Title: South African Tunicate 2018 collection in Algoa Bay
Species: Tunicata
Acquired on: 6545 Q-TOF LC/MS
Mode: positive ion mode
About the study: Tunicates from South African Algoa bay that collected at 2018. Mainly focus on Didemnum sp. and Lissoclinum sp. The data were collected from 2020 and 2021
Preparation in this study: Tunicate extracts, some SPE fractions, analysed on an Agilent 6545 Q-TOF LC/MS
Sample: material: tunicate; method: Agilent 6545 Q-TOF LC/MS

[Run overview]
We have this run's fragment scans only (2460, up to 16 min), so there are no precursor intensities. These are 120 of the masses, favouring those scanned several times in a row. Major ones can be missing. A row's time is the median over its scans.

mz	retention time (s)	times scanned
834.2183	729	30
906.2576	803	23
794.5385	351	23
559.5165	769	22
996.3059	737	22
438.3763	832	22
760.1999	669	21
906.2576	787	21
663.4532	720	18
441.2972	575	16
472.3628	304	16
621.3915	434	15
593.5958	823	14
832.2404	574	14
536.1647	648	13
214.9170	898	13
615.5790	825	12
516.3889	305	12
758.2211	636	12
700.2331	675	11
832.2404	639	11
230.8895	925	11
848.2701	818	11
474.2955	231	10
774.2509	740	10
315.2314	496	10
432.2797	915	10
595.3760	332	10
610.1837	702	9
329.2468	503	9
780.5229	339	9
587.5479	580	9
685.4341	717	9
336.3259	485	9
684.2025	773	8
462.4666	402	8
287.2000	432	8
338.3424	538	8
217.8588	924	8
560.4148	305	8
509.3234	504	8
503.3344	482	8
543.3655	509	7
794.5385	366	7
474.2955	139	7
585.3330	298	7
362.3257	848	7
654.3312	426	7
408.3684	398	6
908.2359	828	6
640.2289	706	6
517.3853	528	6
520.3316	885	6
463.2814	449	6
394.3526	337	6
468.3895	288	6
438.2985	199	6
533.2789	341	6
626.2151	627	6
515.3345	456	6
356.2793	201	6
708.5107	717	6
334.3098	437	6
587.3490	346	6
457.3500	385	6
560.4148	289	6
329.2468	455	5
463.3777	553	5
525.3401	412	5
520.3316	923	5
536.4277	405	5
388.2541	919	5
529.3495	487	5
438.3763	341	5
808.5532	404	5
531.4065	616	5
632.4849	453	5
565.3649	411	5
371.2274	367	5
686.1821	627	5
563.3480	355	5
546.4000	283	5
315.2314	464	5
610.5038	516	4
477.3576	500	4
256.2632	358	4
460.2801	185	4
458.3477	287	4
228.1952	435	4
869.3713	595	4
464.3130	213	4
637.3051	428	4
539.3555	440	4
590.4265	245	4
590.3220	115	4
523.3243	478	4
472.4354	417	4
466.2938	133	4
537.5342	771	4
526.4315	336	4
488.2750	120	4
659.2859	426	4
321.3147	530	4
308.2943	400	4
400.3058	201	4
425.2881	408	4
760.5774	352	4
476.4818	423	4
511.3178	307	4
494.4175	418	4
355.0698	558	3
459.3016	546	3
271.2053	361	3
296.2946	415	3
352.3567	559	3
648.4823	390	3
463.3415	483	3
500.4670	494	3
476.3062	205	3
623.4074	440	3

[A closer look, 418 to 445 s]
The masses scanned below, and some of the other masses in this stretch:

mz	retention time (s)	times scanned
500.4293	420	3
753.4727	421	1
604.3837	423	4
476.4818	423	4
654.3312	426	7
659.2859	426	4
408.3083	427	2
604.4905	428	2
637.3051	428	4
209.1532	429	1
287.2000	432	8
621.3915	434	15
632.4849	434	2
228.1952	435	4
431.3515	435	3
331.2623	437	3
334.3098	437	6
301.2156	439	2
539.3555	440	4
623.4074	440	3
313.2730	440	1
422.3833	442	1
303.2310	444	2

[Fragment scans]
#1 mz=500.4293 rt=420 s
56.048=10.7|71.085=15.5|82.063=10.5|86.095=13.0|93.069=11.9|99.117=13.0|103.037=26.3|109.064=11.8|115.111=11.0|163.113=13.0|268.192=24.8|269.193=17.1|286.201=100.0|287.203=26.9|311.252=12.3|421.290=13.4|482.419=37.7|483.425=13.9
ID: Candidate ion formulas, none certain: C29H58NO5+ 0.91. If right, neutral C29H57NO5, [M+H]+. Assuming C29H58NO5+: assigned product ions: 482.419 C29H56NO4+, 286.201 C15H28NO4+, 163.113 C11H15O+, 115.111 C7H15O+, 109.064 C7H9O+, 99.117 C7H15+, 93.069 C7H9+, 71.085 C5H11+. Precursor loses H2O to 482.419.

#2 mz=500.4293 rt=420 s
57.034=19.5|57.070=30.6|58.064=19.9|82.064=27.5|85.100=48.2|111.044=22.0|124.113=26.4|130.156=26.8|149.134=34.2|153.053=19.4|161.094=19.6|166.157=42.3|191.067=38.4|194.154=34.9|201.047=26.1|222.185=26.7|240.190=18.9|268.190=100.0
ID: Small ions: 124.113 C8H14N+, 111.044 C6H7O2+, 85.100 C6H13+, 57.070 C4H9+, 57.034 C3H5O+.

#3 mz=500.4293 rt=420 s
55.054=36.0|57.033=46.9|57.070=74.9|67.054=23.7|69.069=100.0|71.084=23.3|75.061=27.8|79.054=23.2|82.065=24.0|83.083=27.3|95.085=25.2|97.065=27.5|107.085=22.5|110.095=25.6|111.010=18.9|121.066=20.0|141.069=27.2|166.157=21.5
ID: Candidate ion formulas, none certain: C29H58NO5+ 0.28. Small ions: 141.069 C11H9+, 107.085 C8H11+, 97.065 C6H9O+, 95.085 C7H11+, 82.065 C5H8N+, 79.054 C6H7+, 69.069 C5H9+, 67.054 C5H7+, 57.070 C4H9+, 57.033 C3H5O+, 55.054 C4H7+.

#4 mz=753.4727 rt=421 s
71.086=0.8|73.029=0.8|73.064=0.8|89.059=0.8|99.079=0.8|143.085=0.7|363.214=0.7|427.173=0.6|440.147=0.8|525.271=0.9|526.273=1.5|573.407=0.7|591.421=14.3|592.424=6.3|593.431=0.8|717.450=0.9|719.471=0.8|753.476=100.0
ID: Precursor loses C6H10O5 to 591.421. Small ions: 89.059 C4H9O2+, 73.029 C3H5O2+, 71.086 C5H11+.

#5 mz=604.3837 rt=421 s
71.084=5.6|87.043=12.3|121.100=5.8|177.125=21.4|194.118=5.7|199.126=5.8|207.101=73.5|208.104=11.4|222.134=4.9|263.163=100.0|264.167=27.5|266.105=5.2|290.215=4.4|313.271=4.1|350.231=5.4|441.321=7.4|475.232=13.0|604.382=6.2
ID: Likely Cc1cc(CCC(=O)OCCOCCOCCOC(=O)CCc2cc(C)c(O)c(C(C)(C)C)c2)cc(C(C)(C)C)c1O (C34H50O8, [M+NH4]+). (p = 0.71).
Ranked candidates for C34H50O8 [M+NH4]+:
Cc1cc(CCC(=O)OCCOCCOCCOC(=O)CCc2cc(C)c(O)c(C(C)(C)C)c2)cc(C(C)(C)C)c1O 0.71
Cc1cc(O)c(C(C)(C)C)cc1CCC(=O)OCCOCCOCCOC(=O)CCc1cc(C(C)(C)C)c(O)cc1C 0.05
other 0.24
Annotated peaks:
m/z 604.382 precursor
m/z 475.232 C26H35O8+
m/z 441.321 C25H45O6+
m/z 350.231 C20H32NO4+
m/z 263.163 C16H23O3+
m/z 222.134 C9H20NO5+
m/z 207.101 C12H15O3+
m/z 194.118 C11H16NO2+

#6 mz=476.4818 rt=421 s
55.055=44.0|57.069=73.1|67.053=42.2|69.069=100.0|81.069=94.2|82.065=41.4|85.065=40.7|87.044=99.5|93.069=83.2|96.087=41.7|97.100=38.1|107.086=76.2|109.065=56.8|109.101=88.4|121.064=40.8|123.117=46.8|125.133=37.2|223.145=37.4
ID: Small ions: 125.133 C9H17+, 123.117 C9H15+, 109.101 C8H13+, 109.065 C7H9O+, 107.086 C8H11+, 97.100 C7H13+, 93.069 C7H9+, 87.044 C4H7O2+, 82.065 C5H8N+, 81.069 C6H9+, 67.053 C5H7+, 57.069 C4H9+.

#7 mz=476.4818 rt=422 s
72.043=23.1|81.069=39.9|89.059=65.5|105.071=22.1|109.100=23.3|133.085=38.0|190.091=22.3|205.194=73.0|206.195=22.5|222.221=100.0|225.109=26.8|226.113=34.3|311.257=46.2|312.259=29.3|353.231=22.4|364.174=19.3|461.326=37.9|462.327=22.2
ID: Small ions: 109.100 C8H13+, 89.059 C4H9O2+. Often a marker: 89.059 (polyethylene glycol unit); isomers are possible.

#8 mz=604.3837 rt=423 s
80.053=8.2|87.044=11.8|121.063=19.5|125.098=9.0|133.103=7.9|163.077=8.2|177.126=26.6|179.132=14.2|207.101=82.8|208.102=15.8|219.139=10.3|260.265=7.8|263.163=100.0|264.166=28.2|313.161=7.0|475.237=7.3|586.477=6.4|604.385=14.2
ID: Tentatively Cc1cc(CCC(=O)OCCOCCOCCOC(=O)CCc2cc(C)c(O)c(C(C)(C)C)c2)cc(C(C)(C)C)c1O (C34H50O8, [M+NH4]+). (p = 0.65). Class: Benzene and substituted derivatives. This scan alone may not settle the call.
Ranked candidates for C34H50O8 [M+NH4]+:
Cc1cc(CCC(=O)OCCOCCOCCOC(=O)CCc2cc(C)c(O)c(C(C)(C)C)c2)cc(C(C)(C)C)c1O 0.65
Cc1cc(O)c(C(C)(C)C)cc1CCC(=O)OCCOCCOCCOC(=O)CCc1cc(C(C)(C)C)c(O)cc1C 0.03
CCCCc1cc(CCC(=O)OCCOCCOCCOC(=O)CCc2cc(C)c(O)c(CCCC)c2)cc(C)c1O 0.03
other 0.29
Annotated peaks:
m/z 604.385 precursor
m/z 263.163 C16H23O3+
m/z 219.139 C14H19O2+
m/z 207.101 C12H15O3+
m/z 177.126 C12H17O+
m/z 87.044 C4H7O2+

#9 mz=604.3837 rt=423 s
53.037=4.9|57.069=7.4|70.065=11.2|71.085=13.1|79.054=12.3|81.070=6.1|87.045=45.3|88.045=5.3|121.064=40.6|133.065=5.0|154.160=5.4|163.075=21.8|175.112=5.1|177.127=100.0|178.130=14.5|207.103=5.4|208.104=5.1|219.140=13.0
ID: Tentatively Cc1cc(CCC(=O)OCCOCCOCCOC(=O)CCc2cc(C)c(O)c(C(C)(C)C)c2)cc(C(C)(C)C)c1O (C34H50O8, [M+NH4]+). (p = 0.68).
Ranked candidates for C34H50O8 [M+NH4]+:
Cc1cc(CCC(=O)OCCOCCOCCOC(=O)CCc2cc(C)c(O)c(C(C)(C)C)c2)cc(C(C)(C)C)c1O 0.68
Cc1cc(CCC(=O)OCCOCCOCCOC(=O)CCc2cc(C)c(O)c(C(C)(C)C)c2)cc(CC(C)C)c1O 0.03
other 0.29
Annotated peaks:
m/z 207.103 C12H15O3+
m/z 177.127 C12H17O+
m/z 175.112 C12H15O+
m/z 163.075 C10H11O2+
m/z 133.065 C9H9O+
m/z 121.064 C8H9O+
m/z 87.045 C4H7O2+
m/z 81.070 C6H9+
m/z 79.054 C6H7+
m/z 71.085 C5H11+
m/z 57.069 C4H9+

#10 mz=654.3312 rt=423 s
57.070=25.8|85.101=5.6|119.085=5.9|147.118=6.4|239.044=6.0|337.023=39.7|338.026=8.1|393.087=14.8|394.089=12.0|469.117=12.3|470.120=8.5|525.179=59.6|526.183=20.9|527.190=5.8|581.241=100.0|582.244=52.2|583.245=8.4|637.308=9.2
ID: C33H54NO8P2+; most likely C33H50O8P2 as [M+NH4]+. No structure assigned. (p = 0.74).
Ranked candidates for C33H50O8P2 [M+NH4]+:
CC(C)(C)c1ccc(OP2(=O)OCC3(CO2)COP(=O)(Oc2ccc(C(C)(C)C)cc2C(C)(C)C)OC3)c(C(C)(C)C)c1 0.46
other 0.54
Annotated peaks:
m/z 637.308 C33H51O8P2+ loss of NH3
m/z 581.241 C29H43O8P2+ loss of C4H11N
m/z 525.179 C25H35O8P2+
m/z 469.117 C21H27O8P2+
m/z 393.087 C15H23O8P2+
m/z 337.023 C11H15O8P2+
m/z 239.044 C4H17O7P2+
m/z 119.085 C9H11+
m/z 85.101 C6H13+
m/z 57.070 C4H9+

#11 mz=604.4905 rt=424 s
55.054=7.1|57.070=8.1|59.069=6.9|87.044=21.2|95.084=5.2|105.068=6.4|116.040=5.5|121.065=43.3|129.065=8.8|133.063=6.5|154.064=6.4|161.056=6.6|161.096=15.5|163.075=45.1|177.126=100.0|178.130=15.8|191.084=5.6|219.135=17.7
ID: Small ions: 129.065 C5H9N2O2+, 121.065 C8H9O+, 87.044 C4H7O2+, 57.070 C4H9+, 55.054 C4H7+.

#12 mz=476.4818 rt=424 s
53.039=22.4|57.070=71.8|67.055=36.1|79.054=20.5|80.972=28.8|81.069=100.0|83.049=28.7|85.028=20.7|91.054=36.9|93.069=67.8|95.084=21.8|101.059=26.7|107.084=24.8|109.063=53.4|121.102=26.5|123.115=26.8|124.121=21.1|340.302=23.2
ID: Candidate ion formulas, none certain: C32H62NO+ 0.70. Assuming C32H62NO+: fragment formulas: 121.102 C9H13+, 95.084 C7H11+, 93.069 C7H9+, 91.054 C7H7+, 83.049 C5H7O+, 81.069 C6H9+, 79.054 C6H7+, 67.055 C5H7+, 57.070 C4H9+, 53.039 C4H5+.

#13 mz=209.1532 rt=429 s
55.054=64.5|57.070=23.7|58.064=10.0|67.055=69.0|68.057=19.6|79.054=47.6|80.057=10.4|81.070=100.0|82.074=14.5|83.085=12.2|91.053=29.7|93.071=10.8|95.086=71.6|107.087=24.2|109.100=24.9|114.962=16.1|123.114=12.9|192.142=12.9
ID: Ion formula C13H21O2+; adduct and structure open. (p = 1.00).
Annotated peaks:
m/z 109.100 C8H13+
m/z 95.086 C7H11+
m/z 91.053 C7H7+
m/z 83.085 C6H11+
m/z 81.070 C6H9+
m/z 79.054 C6H7+
m/z 67.055 C5H7+
m/z 57.070 C4H9+
m/z 55.054 C4H7+

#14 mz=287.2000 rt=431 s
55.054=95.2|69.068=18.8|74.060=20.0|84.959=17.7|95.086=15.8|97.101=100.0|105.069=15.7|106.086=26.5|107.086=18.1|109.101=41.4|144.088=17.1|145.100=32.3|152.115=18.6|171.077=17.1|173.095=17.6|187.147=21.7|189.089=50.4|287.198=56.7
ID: Small ions: 109.101 C8H13+, 107.086 C8H11+, 105.069 C8H9+, 97.101 C7H13+, 95.086 C7H11+, 74.060 C3H8NO+, 55.054 C4H7+.

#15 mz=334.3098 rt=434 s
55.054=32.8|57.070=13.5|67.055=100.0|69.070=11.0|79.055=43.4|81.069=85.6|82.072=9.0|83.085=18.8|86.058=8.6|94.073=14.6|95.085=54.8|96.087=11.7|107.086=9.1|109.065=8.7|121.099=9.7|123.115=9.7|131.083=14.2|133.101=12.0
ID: Ion formula C22H40NO+; adduct and structure open. (p = 0.97).
Annotated peaks:
m/z 133.101 C10H13+
m/z 109.065 C7H9O+
m/z 107.086 C8H11+
m/z 95.085 C7H11+
m/z 83.085 C6H11+
m/z 81.069 C6H9+
m/z 79.055 C6H7+
m/z 69.070 C5H9+
m/z 67.055 C5H7+
m/z 57.070 C4H9+
m/z 55.054 C4H7+

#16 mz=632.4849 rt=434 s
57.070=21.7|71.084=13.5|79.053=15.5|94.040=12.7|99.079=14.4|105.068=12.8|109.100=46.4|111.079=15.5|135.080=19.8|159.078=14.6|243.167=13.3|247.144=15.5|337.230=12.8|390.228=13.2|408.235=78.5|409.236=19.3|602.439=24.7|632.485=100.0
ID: Small ions: 135.080 C9H11O+, 109.100 C8H13+, 94.040 C4H4N3+, 57.070 C4H9+.

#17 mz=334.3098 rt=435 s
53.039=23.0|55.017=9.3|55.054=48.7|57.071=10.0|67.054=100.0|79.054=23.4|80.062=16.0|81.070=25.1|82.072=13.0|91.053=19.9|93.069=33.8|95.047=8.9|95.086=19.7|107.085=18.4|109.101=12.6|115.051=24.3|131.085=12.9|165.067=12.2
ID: Ion formula C22H40NO+; adduct and structure open. (p = 0.99).
Annotated peaks:
m/z 131.085 C10H11+
m/z 109.101 C8H13+
m/z 107.085 C8H11+
m/z 95.086 C7H11+
m/z 93.069 C7H9+
m/z 91.053 C7H7+
m/z 81.070 C6H9+
m/z 79.054 C6H7+
m/z 67.054 C5H7+
m/z 55.054 C4H7+
m/z 53.039 C4H5+

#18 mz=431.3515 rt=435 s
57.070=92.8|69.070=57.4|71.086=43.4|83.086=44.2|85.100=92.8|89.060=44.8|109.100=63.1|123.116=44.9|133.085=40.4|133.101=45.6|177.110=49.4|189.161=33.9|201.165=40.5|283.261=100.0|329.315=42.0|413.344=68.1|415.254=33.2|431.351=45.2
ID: Best ion formula, uncertain: C28H47O3+.

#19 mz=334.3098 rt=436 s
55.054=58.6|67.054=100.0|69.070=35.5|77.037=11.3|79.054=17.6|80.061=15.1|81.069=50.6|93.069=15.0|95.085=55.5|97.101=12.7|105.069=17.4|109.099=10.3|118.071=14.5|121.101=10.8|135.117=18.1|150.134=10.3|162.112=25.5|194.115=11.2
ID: Ion formula C22H40NO+; adduct and structure open. (p = 0.97).
Annotated peaks:
m/z 135.117 C10H15+
m/z 121.101 C9H13+
m/z 105.069 C8H9+
m/z 97.101 C7H13+
m/z 95.085 C7H11+
m/z 93.069 C7H9+
m/z 79.054 C6H7+
m/z 69.070 C5H9+
m/z 67.054 C5H7+
m/z 55.054 C4H7+

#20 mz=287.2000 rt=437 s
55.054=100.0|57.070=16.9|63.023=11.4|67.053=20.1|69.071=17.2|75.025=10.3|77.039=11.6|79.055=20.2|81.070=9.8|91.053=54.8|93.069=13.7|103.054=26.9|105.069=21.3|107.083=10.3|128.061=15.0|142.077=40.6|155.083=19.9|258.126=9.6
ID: Ion formula C19H27O2+; adduct and structure open. (p = 1.00).
Annotated peaks:
m/z 142.077 C11H10+•
m/z 128.061 C10H8+•
m/z 103.054 C8H7+
m/z 91.053 C7H7+
m/z 81.070 C6H9+
m/z 79.055 C6H7+
m/z 77.039 C6H5+
m/z 67.053 C5H7+
m/z 63.023 C5H3+
m/z 57.070 C4H9+
m/z 55.054 C4H7+

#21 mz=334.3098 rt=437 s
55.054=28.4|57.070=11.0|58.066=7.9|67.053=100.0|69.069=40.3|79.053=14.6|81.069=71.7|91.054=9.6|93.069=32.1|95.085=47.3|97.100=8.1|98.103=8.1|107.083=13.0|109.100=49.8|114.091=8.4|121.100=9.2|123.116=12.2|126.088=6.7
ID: Ion formula C22H40NO+; adduct and structure open. (p = 1.00).
Annotated peaks:
m/z 123.116 C9H15+
m/z 121.100 C9H13+
m/z 114.091 C6H12NO+
m/z 97.100 C7H13+
m/z 95.085 C7H11+
m/z 93.069 C7H9+
m/z 91.054 C7H7+
m/z 81.069 C6H9+
m/z 69.069 C5H9+
m/z 67.053 C5H7+
m/z 58.066 C3H8N+
m/z 57.070 C4H9+
m/z 55.054 C4H7+

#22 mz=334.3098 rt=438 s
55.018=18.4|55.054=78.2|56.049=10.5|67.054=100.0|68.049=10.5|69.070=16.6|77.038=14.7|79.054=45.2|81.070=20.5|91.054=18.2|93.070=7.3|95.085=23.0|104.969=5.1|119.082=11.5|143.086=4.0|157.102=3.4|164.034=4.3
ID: Ion formula C22H40NO+; adduct and structure open. (p = 0.99).
Annotated peaks:
m/z 95.085 C7H11+
m/z 93.070 C7H9+
m/z 91.054 C7H7+
m/z 81.070 C6H9+
m/z 79.054 C6H7+
m/z 77.038 C6H5+
m/z 69.070 C5H9+
m/z 68.049 C4H6N+
m/z 67.054 C5H7+
m/z 56.049 C3H6N+
m/z 55.054 C4H7+
m/z 55.018 C3H3O+

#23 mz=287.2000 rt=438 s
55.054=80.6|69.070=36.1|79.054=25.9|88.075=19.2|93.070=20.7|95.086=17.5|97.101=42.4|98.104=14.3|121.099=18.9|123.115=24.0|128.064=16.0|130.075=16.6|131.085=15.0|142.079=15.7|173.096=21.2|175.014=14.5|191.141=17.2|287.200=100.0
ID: Ion formula C19H27O2+; adduct and structure open. (p = 0.95).
Annotated peaks:
m/z 287.200 precursor
m/z 173.096 C12H13O+
m/z 131.085 C10H11+
m/z 97.101 C7H13+
m/z 95.086 C7H11+
m/z 93.070 C7H9+
m/z 79.054 C6H7+
m/z 69.070 C5H9+
m/z 55.054 C4H7+

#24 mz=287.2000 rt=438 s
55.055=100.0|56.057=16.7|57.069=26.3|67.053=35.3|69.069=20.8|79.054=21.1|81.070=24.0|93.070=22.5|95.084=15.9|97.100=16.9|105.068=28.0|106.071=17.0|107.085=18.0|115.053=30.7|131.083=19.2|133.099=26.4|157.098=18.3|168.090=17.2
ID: Ion formula C19H27O2+; adduct and structure open. (p = 0.97).
Annotated peaks:
m/z 107.085 C8H11+
m/z 97.100 C7H13+
m/z 93.070 C7H9+
m/z 81.070 C6H9+
m/z 79.054 C6H7+
m/z 67.053 C5H7+
m/z 57.069 C4H9+
m/z 55.055 C4H7+

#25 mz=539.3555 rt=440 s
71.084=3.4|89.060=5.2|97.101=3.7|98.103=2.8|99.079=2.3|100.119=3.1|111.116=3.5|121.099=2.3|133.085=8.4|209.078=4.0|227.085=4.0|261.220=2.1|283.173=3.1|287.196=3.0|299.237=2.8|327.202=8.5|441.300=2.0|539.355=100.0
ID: Best ion formula, uncertain: C28H52NaO8+. This scan alone may not settle the call.

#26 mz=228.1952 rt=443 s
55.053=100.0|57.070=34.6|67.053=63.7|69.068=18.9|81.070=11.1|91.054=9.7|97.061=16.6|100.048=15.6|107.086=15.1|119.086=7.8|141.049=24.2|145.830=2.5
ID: Ion formula C13H26NO2+; adduct and structure open. (p = 0.98).
Annotated peaks:
m/z 119.086 C9H11+
m/z 107.086 C8H11+
m/z 91.054 C7H7+
m/z 81.070 C6H9+
m/z 67.053 C5H7+
m/z 57.070 C4H9+
m/z 55.053 C4H7+

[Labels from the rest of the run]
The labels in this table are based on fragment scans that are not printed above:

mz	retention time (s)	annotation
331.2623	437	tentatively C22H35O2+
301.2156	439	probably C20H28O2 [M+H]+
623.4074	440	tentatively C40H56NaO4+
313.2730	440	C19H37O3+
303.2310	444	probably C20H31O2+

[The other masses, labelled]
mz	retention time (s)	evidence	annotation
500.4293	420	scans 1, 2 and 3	unassigned
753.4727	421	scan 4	unassigned
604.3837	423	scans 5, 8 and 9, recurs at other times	likely Cc1cc(CCC(=O)OCCOCCOCCOC(=O)CCc2cc(C)c(O)c(C(C)(C)C)c2)cc(C(C)(C)C)c1O, C34H50O8 [M+NH4]+, usually a lab contaminant (perhaps background, or a peak's tail)
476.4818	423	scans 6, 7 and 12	unassigned
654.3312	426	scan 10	probably C33H50O8P2 [M+NH4]+
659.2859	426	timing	probably [M+Na]+ of the molecule that gives 654.3312 (C33H50O8P2)
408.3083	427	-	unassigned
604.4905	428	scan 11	unassigned
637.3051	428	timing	probably [M+H]+ of the molecule that gives 654.3312 (C33H50O8P2)
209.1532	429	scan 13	C13H21O2+
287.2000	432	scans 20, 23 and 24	C19H27O2+
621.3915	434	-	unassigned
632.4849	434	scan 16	unassigned
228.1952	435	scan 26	C13H26NO2+
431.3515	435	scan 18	tentatively C28H47O3+
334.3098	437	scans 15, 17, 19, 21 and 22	C22H40NO+
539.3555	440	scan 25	tentatively C28H52NaO8+
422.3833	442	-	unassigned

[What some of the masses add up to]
- At 426 s, 3 masses probably come from one molecule, C33H50O8P2: 654.3312 [M+NH4]+, 637.3051 [M+H]+ and 659.2859 [M+Na]+.